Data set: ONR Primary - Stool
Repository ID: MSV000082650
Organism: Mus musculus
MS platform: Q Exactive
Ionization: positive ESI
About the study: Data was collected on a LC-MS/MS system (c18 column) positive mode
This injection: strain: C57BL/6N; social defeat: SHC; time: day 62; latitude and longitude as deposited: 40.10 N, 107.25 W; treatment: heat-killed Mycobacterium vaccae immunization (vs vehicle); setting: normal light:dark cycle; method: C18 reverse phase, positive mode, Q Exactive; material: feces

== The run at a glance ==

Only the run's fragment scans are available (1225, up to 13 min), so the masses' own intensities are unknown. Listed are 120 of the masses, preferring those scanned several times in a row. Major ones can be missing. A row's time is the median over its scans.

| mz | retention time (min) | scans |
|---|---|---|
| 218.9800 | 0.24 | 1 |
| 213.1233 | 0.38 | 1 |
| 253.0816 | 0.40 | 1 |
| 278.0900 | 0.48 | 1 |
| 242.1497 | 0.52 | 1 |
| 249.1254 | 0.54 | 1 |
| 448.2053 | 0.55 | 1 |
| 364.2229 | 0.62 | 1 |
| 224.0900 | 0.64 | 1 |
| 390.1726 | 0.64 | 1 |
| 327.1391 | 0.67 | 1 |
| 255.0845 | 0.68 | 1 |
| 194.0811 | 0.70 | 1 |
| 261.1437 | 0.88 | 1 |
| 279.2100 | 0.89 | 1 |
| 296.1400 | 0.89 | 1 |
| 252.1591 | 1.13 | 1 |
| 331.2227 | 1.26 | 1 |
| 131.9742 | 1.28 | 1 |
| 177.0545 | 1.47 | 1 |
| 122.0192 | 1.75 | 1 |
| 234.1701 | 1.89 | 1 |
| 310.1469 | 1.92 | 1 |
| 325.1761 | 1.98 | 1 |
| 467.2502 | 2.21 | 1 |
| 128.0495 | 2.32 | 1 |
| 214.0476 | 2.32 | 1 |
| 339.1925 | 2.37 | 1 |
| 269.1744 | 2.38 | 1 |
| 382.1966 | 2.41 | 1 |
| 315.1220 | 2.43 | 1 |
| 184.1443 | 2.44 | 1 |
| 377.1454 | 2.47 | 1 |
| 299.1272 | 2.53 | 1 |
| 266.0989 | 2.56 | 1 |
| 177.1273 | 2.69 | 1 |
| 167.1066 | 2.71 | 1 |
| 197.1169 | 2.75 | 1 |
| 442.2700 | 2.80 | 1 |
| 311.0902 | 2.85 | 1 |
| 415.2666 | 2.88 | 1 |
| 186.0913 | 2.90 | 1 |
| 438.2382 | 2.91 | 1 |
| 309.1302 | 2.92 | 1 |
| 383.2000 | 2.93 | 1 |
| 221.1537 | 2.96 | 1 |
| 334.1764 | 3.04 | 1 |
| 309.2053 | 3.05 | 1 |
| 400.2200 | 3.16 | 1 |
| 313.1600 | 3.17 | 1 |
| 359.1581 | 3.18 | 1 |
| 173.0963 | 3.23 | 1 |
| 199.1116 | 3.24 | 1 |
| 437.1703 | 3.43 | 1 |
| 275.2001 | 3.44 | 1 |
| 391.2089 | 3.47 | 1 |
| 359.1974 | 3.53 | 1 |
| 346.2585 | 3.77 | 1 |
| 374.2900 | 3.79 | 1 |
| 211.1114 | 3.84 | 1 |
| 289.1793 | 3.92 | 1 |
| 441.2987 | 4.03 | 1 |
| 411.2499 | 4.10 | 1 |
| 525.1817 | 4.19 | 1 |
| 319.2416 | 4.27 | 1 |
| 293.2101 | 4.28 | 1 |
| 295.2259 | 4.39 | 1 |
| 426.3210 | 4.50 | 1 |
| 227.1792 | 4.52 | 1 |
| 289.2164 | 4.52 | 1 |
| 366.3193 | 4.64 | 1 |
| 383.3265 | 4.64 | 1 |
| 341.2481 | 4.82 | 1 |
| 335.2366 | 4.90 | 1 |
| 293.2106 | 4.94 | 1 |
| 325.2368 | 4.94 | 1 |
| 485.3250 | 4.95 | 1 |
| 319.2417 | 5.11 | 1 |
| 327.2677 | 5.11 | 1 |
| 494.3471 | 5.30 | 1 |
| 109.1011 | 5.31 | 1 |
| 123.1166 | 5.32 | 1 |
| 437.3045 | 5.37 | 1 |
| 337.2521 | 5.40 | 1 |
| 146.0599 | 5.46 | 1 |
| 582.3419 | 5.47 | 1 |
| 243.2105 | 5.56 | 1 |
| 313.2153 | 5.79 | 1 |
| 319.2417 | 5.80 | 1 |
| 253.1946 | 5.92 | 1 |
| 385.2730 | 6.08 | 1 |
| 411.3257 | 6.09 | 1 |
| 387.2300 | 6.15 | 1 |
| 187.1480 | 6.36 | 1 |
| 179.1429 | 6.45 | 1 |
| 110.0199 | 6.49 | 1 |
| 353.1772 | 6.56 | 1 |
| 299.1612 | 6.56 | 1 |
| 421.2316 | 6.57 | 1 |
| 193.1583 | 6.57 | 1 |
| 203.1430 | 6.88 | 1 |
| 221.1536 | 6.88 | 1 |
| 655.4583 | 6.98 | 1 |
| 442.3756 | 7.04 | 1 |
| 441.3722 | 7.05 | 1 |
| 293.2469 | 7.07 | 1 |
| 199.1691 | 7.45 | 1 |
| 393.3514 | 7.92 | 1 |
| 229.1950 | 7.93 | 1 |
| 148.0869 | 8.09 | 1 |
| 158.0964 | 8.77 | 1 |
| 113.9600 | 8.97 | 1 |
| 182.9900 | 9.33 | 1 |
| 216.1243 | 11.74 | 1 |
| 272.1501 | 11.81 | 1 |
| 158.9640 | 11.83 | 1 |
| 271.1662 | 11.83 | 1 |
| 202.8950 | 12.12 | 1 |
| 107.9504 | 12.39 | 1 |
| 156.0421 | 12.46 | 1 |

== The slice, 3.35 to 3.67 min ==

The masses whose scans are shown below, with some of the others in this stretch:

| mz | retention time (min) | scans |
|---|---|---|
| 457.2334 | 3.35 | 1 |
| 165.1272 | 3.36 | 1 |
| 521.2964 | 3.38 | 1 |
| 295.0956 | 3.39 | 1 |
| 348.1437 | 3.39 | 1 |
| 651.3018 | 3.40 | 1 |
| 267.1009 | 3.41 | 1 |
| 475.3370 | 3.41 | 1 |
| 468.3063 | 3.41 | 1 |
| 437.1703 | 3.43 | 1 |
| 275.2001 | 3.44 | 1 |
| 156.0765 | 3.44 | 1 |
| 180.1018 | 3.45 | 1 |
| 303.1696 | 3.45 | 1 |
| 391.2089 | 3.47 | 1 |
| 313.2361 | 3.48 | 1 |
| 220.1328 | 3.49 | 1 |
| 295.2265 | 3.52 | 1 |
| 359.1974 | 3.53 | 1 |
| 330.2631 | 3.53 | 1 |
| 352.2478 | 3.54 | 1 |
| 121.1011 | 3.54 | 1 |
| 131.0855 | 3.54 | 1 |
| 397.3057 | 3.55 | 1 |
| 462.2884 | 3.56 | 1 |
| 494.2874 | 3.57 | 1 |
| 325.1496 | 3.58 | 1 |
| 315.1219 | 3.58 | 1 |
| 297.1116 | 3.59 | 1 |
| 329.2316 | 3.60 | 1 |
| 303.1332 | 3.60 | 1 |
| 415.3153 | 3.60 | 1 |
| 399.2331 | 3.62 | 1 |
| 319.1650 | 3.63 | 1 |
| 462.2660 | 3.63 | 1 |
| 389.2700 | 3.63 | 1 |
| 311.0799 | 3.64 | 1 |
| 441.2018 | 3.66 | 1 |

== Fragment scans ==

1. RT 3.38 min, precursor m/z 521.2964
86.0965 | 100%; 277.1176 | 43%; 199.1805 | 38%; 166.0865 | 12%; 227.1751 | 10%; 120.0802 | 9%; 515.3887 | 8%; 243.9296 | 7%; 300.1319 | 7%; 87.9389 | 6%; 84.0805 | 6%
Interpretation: C26H41N4O7+; most likely C26H40N4O7 as [M+H]+. No structure assigned. Confidence 0.96.
Assigned peaks: m/z 84.0805 C5H10N+; m/z 86.0965 C5H12N+; m/z 120.0802 C8H10N+; m/z 166.0865 C9H12NO2+; m/z 199.1805 C11H23N2O+; m/z 227.1751 C12H23N2O2+; m/z 277.1176 C14H17N2O4+
Ranked candidates for C26H40N4O7 [M+H]+: 0.11 CCC(C)C(N)C(=O)NC(C(=O)NC(CCC(=O)O)C(=O)NC(Cc1ccccc1)C(=O)O)C(C)CC (in silico); 0.04 CCC(C)C(N)C(=O)NC(CC(C)C)C(=O)NC(CCC(=O)O)C(=O)NC(Cc1ccccc1)C(=O)O (in silico); 0.04 CCC(C)C(NC(=O)C(N)CC(C)C)C(=O)NC(CCC(=O)O)C(=O)NC(Cc1ccccc1)C(=O)O (in silico); 0.81 something else

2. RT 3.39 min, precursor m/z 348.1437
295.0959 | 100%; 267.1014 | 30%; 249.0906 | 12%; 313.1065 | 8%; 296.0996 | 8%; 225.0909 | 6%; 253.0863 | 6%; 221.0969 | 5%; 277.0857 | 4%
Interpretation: Ion formula C18H22NO6+; adduct and structure open. Confidence 0.99.
Assigned peaks: m/z 221.0969 C16H13O+; m/z 225.0909 C15H13O2+; m/z 249.0906 C17H13O2+; m/z 253.0863 C16H13O3+; m/z 267.1014 C17H15O3+; m/z 277.0857 C18H13O3+; m/z 295.0959 C18H15O4+; m/z 313.1065 C18H17O5+

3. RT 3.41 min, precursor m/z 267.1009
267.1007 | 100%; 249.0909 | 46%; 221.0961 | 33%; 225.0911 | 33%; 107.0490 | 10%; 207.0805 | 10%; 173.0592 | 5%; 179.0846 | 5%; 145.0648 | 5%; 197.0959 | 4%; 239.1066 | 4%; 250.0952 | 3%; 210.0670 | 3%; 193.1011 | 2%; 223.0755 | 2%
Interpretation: Ion formula C17H15O3+; adduct and structure open. Confidence 1.00.
Assigned peaks: m/z 107.0490 C7H7O+; m/z 145.0648 C10H9O+; m/z 173.0592 C11H9O2+; m/z 179.0846 C14H11+; m/z 193.1011 C15H13+; m/z 197.0959 C14H13O+; m/z 207.0805 C15H11O+; m/z 221.0961 C16H13O+; m/z 223.0755 C15H11O2+; m/z 225.0911 C15H13O2+; m/z 239.1066 C16H15O2+; m/z 249.0909 C17H13O2+; m/z 267.1007 C17H15O3+ (precursor)

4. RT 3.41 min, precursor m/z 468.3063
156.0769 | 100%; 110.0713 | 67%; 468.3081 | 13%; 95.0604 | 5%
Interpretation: Ion formula C24H42N3O6+; adduct and structure open. Confidence 1.00.
Assigned peaks: m/z 95.0604 C5H7N2+; m/z 110.0713 C5H8N3+; m/z 156.0769 C6H10N3O2+; m/z 468.3081 C24H42N3O6+ (precursor)

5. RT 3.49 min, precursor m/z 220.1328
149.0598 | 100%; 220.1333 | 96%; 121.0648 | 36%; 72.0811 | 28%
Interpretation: Ion formula C13H18NO2+; adduct and structure open. Confidence 1.00.
Assigned peaks: m/z 72.0811 C4H10N+; m/z 121.0648 C8H9O+; m/z 149.0598 C9H9O2+; m/z 220.1333 C13H18NO2+ (precursor)

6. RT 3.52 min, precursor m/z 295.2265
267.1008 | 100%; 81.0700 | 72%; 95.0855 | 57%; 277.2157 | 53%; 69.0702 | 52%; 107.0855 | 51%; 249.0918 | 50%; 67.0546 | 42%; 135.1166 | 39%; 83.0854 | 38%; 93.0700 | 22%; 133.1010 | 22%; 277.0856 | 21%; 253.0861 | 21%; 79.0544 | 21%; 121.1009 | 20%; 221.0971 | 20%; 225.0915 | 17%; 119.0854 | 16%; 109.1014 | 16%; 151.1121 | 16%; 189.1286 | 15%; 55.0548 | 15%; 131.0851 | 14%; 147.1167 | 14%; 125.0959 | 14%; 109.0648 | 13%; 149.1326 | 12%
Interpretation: Ion formula C18H31O3+; adduct and structure open. Confidence 1.00.
Assigned peaks: m/z 55.0548 C4H7+; m/z 67.0546 C5H7+; m/z 69.0702 C5H9+; m/z 79.0544 C6H7+; m/z 81.0700 C6H9+; m/z 83.0854 C6H11+; m/z 93.0700 C7H9+; m/z 95.0855 C7H11+; m/z 107.0855 C8H11+; m/z 109.0648 C7H9O+; m/z 109.1014 C8H13+; m/z 119.0854 C9H11+; m/z 121.1009 C9H13+; m/z 125.0959 C8H13O+; m/z 131.0851 C10H11+; m/z 133.1010 C10H13+; m/z 135.1166 C10H15+; m/z 147.1167 C11H15+; m/z 149.1326 C11H17+; m/z 151.1121 C10H15O+; m/z 277.2157 C18H29O2+

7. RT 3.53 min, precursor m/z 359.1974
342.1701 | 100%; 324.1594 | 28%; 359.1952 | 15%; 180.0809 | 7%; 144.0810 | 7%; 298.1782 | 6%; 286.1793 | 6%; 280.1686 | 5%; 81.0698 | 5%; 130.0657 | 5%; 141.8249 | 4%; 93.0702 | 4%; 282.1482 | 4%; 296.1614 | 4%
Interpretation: C20H27N2O4+; most likely C20H26N2O4 as [M+H]+. No structure assigned. Confidence 0.86.
Assigned peaks: m/z 81.0698 C6H9+; m/z 93.0702 C7H9+; m/z 130.0657 C9H8N+; m/z 144.0810 C10H10N+; m/z 180.0809 C13H10N+; m/z 280.1686 C19H22NO+; m/z 282.1482 C18H20NO2+; m/z 286.1793 C18H24NO2+; m/z 324.1594 C20H22NO3+; m/z 342.1701 C20H24NO4+; m/z 359.1952 C20H27N2O4+ (precursor)
Ranked candidates for C20H26N2O4 [M+H]+: 0.17 O=C(O)CCCCCCCC1NC(C(=O)O)Cc2c1[nH]c1ccccc21 (in silico); 0.83 something else

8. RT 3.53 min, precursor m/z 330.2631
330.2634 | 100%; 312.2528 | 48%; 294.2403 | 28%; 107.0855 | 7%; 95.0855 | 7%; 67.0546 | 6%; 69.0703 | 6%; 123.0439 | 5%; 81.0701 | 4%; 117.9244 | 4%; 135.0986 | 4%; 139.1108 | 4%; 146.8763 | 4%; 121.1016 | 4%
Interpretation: Ion formula C18H36NO4+; adduct and structure open. Confidence 0.96.
Assigned peaks: m/z 67.0546 C5H7+; m/z 69.0703 C5H9+; m/z 81.0701 C6H9+; m/z 95.0855 C7H11+; m/z 107.0855 C8H11+; m/z 121.1016 C9H13+; m/z 123.0439 C7H7O2+; m/z 139.1108 C9H15O+; m/z 312.2528 C18H34NO3+; m/z 330.2634 C18H36NO4+ (precursor)

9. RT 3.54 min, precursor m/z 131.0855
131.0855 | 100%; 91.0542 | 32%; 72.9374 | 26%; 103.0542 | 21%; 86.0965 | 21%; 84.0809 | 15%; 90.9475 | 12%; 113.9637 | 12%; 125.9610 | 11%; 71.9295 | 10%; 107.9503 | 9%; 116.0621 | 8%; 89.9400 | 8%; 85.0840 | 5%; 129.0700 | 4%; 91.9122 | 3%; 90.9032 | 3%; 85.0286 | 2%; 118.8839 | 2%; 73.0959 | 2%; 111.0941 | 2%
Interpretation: Mass differences fit C2H4 to 103.0542. By mass alone: 129.0700 C10H9+, 103.0542 C8H7+, 91.0542 C7H7+. Formula: undetermined. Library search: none.

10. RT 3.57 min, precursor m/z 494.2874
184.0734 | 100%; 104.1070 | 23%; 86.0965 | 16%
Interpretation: Ion formula C23H45NO8P+; adduct and structure open. Confidence 0.99.
Assigned peaks: m/z 86.0965 C5H12N+; m/z 104.1070 C5H14NO+; m/z 184.0734 C5H15NO4P+

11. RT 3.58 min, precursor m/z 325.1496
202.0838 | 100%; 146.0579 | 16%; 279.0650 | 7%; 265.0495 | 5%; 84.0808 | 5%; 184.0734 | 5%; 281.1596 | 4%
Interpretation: By mass alone: 84.0808 C5H10N+. Candidate ion formulas, none certain: C13H25O9+, score 0.35; C14H21N4O5+, score 0.18. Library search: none.

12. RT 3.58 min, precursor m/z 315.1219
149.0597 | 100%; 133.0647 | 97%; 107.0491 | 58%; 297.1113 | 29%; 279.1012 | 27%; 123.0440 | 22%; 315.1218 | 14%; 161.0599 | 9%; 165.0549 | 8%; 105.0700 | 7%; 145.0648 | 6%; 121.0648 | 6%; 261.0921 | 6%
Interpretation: C18H19O5+; most likely C18H18O5 as [M+H]+. No structure assigned. Confidence 0.98.
Assigned peaks: m/z 105.0700 C8H9+; m/z 107.0491 C7H7O+; m/z 121.0648 C8H9O+; m/z 123.0440 C7H7O2+; m/z 133.0647 C9H9O+; m/z 145.0648 C10H9O+; m/z 149.0597 C9H9O2+; m/z 161.0599 C10H9O2+; m/z 165.0549 C9H9O3+; m/z 261.0921 C18H13O2+; m/z 279.1012 C18H15O3+; m/z 297.1113 C18H17O4+; m/z 315.1218 C18H19O5+ (precursor)
Ranked candidates for C18H18O5 [M+H]+: 0.26 5-Hydroxyenterolactone, O=C1OCC(Cc2cccc(O)c2)C1Cc1cc(O)cc(O)c1; 0.10 4'-Hydroxyenterolactone, O=C1OCC(Cc2ccc(O)c(O)c2)C1Cc1cccc(O)c1; 0.08 4-Hydroxyenterolactone, O=C1OCC(Cc2cccc(O)c2)C1Cc1ccc(O)c(O)c1; 0.04 6'-Hydroxyenterolactone, O=C1OCC(Cc2cc(O)ccc2O)C1Cc1cccc(O)c1; 0.04 6-Hydroxyenterolactone, O=C1OCC(Cc2cccc(O)c2)C1Cc1cc(O)ccc1O; 0.48 something else

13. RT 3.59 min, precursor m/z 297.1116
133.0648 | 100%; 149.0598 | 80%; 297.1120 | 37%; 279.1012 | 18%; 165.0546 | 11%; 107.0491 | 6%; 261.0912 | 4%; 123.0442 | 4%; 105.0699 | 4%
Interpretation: Elutes with scan 12, and together they fit one molecule, C18H18O5, as [M+H]+ there and [M+H-H2O]+ here. The ion is then C18H17O4+.
Assigned peaks: m/z 105.0699 C8H9+; m/z 107.0491 C7H7O+; m/z 123.0442 C7H7O2+; m/z 133.0648 C9H9O+; m/z 149.0598 C9H9O2+; m/z 165.0546 C9H9O3+; m/z 261.0912 C18H13O2+; m/z 279.1012 C18H15O3+; m/z 297.1120 C18H17O4+ (precursor)

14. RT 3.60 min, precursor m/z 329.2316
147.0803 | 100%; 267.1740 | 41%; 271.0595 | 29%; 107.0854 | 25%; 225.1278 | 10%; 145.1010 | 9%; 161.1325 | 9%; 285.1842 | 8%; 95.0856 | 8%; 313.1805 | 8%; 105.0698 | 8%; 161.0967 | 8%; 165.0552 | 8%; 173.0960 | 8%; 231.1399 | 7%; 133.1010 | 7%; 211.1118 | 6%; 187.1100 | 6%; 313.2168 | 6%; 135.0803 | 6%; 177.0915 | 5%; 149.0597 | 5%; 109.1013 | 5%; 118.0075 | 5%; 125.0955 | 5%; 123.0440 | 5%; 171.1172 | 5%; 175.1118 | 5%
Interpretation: Ion formula probably C18H33O5+. Confidence 0.69.
Assigned peaks: m/z 95.0856 C7H11+; m/z 105.0698 C8H9+; m/z 107.0854 C8H11+; m/z 109.1013 C8H13+; m/z 123.0440 C7H7O2+; m/z 125.0955 C8H13O+; m/z 133.1010 C10H13+; m/z 135.0803 C9H11O+; m/z 145.1010 C11H13+; m/z 147.0803 C10H11O+; m/z 149.0597 C9H9O2+; m/z 161.0967 C11H13O+; m/z 161.1325 C12H17+; m/z 165.0552 C9H9O3+; m/z 171.1172 C13H15+; m/z 173.0960 C12H13O+; m/z 175.1118 C12H15O+; m/z 177.0915 C11H13O2+
Ranked candidates for C18H32O5 [M+H]+: 0.14 2,3-dihydroxy-8-(6-pentyloxan-2-yl)oct-7-enoic acid, CCCCCC1CCCC(C=CCCCC(O)C(O)C(=O)O)O1; 0.86 something else

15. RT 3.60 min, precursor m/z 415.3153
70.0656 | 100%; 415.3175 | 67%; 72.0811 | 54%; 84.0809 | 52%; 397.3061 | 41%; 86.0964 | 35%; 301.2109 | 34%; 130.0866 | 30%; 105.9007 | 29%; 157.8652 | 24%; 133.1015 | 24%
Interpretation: C22H43N2O5+ fits the precursor's mass; [M+H]+ of C22H42N2O5. Structure not assigned.
Assigned peaks: m/z 70.0656 C4H8N+; m/z 72.0811 C4H10N+; m/z 84.0809 C5H10N+; m/z 86.0964 C5H12N+; m/z 130.0866 C6H12NO2+; m/z 133.1015 C10H13+; m/z 301.2109 C15H29N2O4+; m/z 397.3061 C22H41N2O4+; m/z 415.3175 C22H43N2O5+ (precursor)

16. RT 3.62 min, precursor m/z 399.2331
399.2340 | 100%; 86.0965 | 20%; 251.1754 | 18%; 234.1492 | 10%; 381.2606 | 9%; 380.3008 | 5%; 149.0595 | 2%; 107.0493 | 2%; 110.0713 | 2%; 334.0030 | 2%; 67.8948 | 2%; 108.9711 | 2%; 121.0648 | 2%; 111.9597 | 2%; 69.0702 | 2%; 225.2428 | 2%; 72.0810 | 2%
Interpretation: By mass alone: 121.0648 C8H9O+, 110.0713 C5H8N3+, 107.0493 C7H7O+, 86.0965 C5H12N+, 72.0810 C4H10N+, 69.0702 C5H9+. Formula: undetermined. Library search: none.

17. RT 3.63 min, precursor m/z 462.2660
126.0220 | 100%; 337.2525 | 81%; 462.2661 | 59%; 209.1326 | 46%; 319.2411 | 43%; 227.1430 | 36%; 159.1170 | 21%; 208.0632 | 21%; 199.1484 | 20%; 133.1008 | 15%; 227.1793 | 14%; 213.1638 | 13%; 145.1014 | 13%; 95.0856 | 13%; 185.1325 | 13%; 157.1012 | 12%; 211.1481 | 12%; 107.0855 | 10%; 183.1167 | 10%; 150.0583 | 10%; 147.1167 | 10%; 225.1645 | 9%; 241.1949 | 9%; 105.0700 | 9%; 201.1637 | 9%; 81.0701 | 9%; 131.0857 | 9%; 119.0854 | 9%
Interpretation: Ion formula probably C26H40NO4S+. Confidence 0.64.
Assigned peaks: m/z 81.0701 C6H9+; m/z 95.0856 C7H11+; m/z 105.0700 C8H9+; m/z 107.0855 C8H11+; m/z 119.0854 C9H11+; m/z 126.0220 C2H8NO3S+; m/z 131.0857 C10H11+; m/z 133.1008 C10H13+; m/z 145.1014 C11H13+; m/z 147.1167 C11H15+; m/z 150.0583 C5H12NO2S+; m/z 157.1012 C12H13+; m/z 159.1170 C12H15+; m/z 183.1167 C14H15+; m/z 185.1325 C14H17+; m/z 199.1484 C15H19+; m/z 201.1637 C15H21+; m/z 208.0632 C7H14NO4S+; m/z 209.1326 C16H17+; m/z 211.1481 C16H19+; m/z 213.1638 C16H21+; m/z 225.1645 C17H21+; m/z 227.1430 C16H19O+; m/z 227.1793 C17H23+; m/z 241.1949 C18H25+; m/z 319.2411 C24H31+; m/z 337.2525 C24H33O+; m/z 462.2661 C26H40NO4S+ (precursor)

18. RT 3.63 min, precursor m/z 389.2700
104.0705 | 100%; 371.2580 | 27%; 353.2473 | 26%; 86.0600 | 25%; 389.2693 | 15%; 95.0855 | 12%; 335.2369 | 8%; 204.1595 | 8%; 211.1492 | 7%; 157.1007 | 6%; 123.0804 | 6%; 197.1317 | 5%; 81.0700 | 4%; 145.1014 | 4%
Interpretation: Ion formula probably C24H37O4+. Much of the strong signal is not assigned to this ion.

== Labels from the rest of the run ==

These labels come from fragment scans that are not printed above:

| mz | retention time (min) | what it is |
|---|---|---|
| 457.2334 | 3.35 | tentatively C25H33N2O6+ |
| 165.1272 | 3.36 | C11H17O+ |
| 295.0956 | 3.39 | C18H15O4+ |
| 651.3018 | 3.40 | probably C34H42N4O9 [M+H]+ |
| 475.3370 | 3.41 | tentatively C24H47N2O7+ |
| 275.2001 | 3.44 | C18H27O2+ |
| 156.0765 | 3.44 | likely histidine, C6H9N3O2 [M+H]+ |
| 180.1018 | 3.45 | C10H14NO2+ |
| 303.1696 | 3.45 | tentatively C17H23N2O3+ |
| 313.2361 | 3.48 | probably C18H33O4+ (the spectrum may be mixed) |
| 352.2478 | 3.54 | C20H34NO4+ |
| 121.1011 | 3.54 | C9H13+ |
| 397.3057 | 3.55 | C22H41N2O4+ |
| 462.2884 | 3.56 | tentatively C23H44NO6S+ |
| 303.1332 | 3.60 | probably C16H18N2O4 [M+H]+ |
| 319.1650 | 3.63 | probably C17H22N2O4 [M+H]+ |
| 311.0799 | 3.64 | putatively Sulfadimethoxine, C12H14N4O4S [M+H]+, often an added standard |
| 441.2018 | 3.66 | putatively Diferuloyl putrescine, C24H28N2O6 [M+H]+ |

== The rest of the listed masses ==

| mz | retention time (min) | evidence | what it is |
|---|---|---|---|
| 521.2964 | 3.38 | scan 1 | probably C26H40N4O7 [M+H]+ |
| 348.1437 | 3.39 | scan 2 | C18H22NO6+ |
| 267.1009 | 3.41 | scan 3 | C17H15O3+ |
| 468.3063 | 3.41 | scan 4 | C24H42N3O6+ |
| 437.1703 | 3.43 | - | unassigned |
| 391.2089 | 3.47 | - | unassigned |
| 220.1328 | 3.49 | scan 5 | C13H18NO2+ |
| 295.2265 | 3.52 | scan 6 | C18H31O3+ |
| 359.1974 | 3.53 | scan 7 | probably C20H26N2O4 [M+H]+ |
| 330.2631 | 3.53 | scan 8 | C18H36NO4+ |
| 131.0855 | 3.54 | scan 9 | unassigned |
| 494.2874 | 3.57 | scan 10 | C23H45NO8P+ |
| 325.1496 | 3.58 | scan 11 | unassigned |
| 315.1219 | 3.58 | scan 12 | probably C18H18O5 [M+H]+ |
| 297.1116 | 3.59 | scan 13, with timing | probably [M+H-H2O]+ of the molecule that gives 315.1219 (C18H18O5) |
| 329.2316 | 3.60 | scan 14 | tentatively C18H33O5+ |
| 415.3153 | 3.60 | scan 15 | probably C22H42N2O5 [M+H]+ |
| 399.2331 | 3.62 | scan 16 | unassigned |
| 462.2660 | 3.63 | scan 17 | tentatively C26H40NO4S+ |
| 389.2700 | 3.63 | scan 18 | tentatively C24H37O4+ (the spectrum may be mixed) |

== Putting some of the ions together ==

- At 3.58 min, 2 masses probably come from one molecule, C18H18O5: 315.1219 [M+H]+ and 297.1116 [M+H-H2O]+.